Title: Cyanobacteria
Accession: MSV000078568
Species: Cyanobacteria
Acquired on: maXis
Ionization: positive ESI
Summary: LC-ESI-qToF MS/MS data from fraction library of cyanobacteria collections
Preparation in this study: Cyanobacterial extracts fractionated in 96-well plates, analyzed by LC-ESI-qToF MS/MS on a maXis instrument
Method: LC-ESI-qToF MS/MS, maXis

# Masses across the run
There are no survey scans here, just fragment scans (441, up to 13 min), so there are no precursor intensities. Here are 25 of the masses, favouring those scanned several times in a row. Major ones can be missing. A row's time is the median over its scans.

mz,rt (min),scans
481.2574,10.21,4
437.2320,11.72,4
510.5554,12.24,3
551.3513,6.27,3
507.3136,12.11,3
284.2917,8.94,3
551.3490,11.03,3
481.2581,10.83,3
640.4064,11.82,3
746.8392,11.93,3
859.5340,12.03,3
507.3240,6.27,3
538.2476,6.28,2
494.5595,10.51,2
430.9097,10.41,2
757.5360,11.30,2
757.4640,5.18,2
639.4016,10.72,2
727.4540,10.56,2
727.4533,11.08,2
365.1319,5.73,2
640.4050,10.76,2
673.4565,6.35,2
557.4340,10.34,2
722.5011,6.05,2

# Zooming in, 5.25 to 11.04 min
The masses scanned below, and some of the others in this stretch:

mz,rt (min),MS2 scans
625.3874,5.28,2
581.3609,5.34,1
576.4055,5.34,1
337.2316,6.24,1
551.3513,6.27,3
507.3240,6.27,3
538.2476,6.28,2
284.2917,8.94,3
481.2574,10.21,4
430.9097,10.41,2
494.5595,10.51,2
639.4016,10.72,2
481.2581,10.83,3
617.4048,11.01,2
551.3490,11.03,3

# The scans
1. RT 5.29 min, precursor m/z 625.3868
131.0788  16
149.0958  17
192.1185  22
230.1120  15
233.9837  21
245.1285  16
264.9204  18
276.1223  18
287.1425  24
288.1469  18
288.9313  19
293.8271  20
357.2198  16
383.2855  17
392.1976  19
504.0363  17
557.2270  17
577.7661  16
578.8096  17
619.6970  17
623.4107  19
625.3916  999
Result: Ion formula probably C32H58NaO10+. Another ion of the same compound would help confirm this.

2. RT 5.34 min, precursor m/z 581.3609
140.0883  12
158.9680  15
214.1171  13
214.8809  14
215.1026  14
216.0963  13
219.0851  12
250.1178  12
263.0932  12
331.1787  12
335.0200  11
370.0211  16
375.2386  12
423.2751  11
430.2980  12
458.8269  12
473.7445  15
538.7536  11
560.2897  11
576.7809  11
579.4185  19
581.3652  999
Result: Ion formula probably C30H54NaO9+. Another ion of the same compound would help confirm this.

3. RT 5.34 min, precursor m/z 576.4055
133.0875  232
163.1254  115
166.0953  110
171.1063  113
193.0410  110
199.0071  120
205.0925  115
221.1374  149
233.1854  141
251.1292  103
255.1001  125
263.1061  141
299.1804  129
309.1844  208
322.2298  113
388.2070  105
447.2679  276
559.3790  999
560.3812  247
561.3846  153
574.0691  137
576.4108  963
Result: Tentatively Anapoe-X-114, CC(C)(C)CC(C)(C)c1ccc(OCCOCCOCCOCCOCCOCCOCCOCCO)cc1 (C30H54O9, [M+NH4]+). This scan alone may not settle the call. Confidence 0.66.
Ranked candidates for C30H54O9 [M+NH4]+: Anapoe-X-114, CC(C)(C)CC(C)(C)c1ccc(OCCOCCOCCOCCOCCOCCOCCOCCO)cc1: 0.66; CCCCCCCCc1ccc(OCCOCCOCCOCCOCCOCCOCCOCCO)cc1: 0.03; none of these: 0.31
Peak assignments: 133.0875 C6H13O3+; 221.1374 C10H21O5+; 251.1292 C14H19O4+; 255.1001 C16H15O3+; 263.1061 C18H15O2+; 299.1804 C23H23+; 309.1844 C21H25O2+; 559.3790 C30H55O9+ (NH3 lost); 576.4108 C30H58NO9+ precursor

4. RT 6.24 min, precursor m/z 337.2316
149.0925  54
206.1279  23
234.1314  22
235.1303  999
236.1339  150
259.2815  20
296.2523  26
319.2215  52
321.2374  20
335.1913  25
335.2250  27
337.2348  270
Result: Tentatively the lipid FA 18:1;O2 (C18H34O4, [M+Na]+). Confidence 0.56.
Peak assignments: 149.0925 C8H14NaO+; 235.1303 C12H20NaO3+; 319.2215 C18H32NaO3+ (H2O lost); 337.2348 C18H34NaO4+ precursor

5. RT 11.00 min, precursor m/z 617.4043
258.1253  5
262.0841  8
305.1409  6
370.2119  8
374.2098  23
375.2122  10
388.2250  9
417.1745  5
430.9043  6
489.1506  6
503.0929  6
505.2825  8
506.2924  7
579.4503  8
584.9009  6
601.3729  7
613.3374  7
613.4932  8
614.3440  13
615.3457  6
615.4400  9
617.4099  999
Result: Ion formula probably C36H57O8+. Another ion of the same compound would help confirm this.

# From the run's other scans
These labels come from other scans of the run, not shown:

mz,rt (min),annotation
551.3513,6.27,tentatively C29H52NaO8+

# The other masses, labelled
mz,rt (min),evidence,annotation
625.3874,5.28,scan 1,"tentatively C32H58NaO10+, in a PEG-type series, so probably a contaminant"
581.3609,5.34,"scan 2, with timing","probably [M+Na]+ of the molecule that gives 576.4055 (tentatively Anapoe-X-114), usually a lab contaminant"
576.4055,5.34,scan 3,"tentatively Anapoe-X-114, C30H54O9 [M+NH4]+, usually a lab contaminant"
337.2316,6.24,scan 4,"tentatively FA 18:1;O2, C18H34O4 [M+Na]+"
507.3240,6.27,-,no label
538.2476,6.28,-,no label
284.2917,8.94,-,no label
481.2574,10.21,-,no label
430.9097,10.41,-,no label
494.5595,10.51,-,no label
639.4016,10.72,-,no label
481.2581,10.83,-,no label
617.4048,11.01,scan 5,tentatively C36H57O8+
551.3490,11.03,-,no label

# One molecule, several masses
- At 5.34 min, 2 masses probably come from one molecule, tentatively Anapoe-X-114 (C30H54O9), usually a lab contaminant: 576.4055 [M+NH4]+ and 581.3609 [M+Na]+.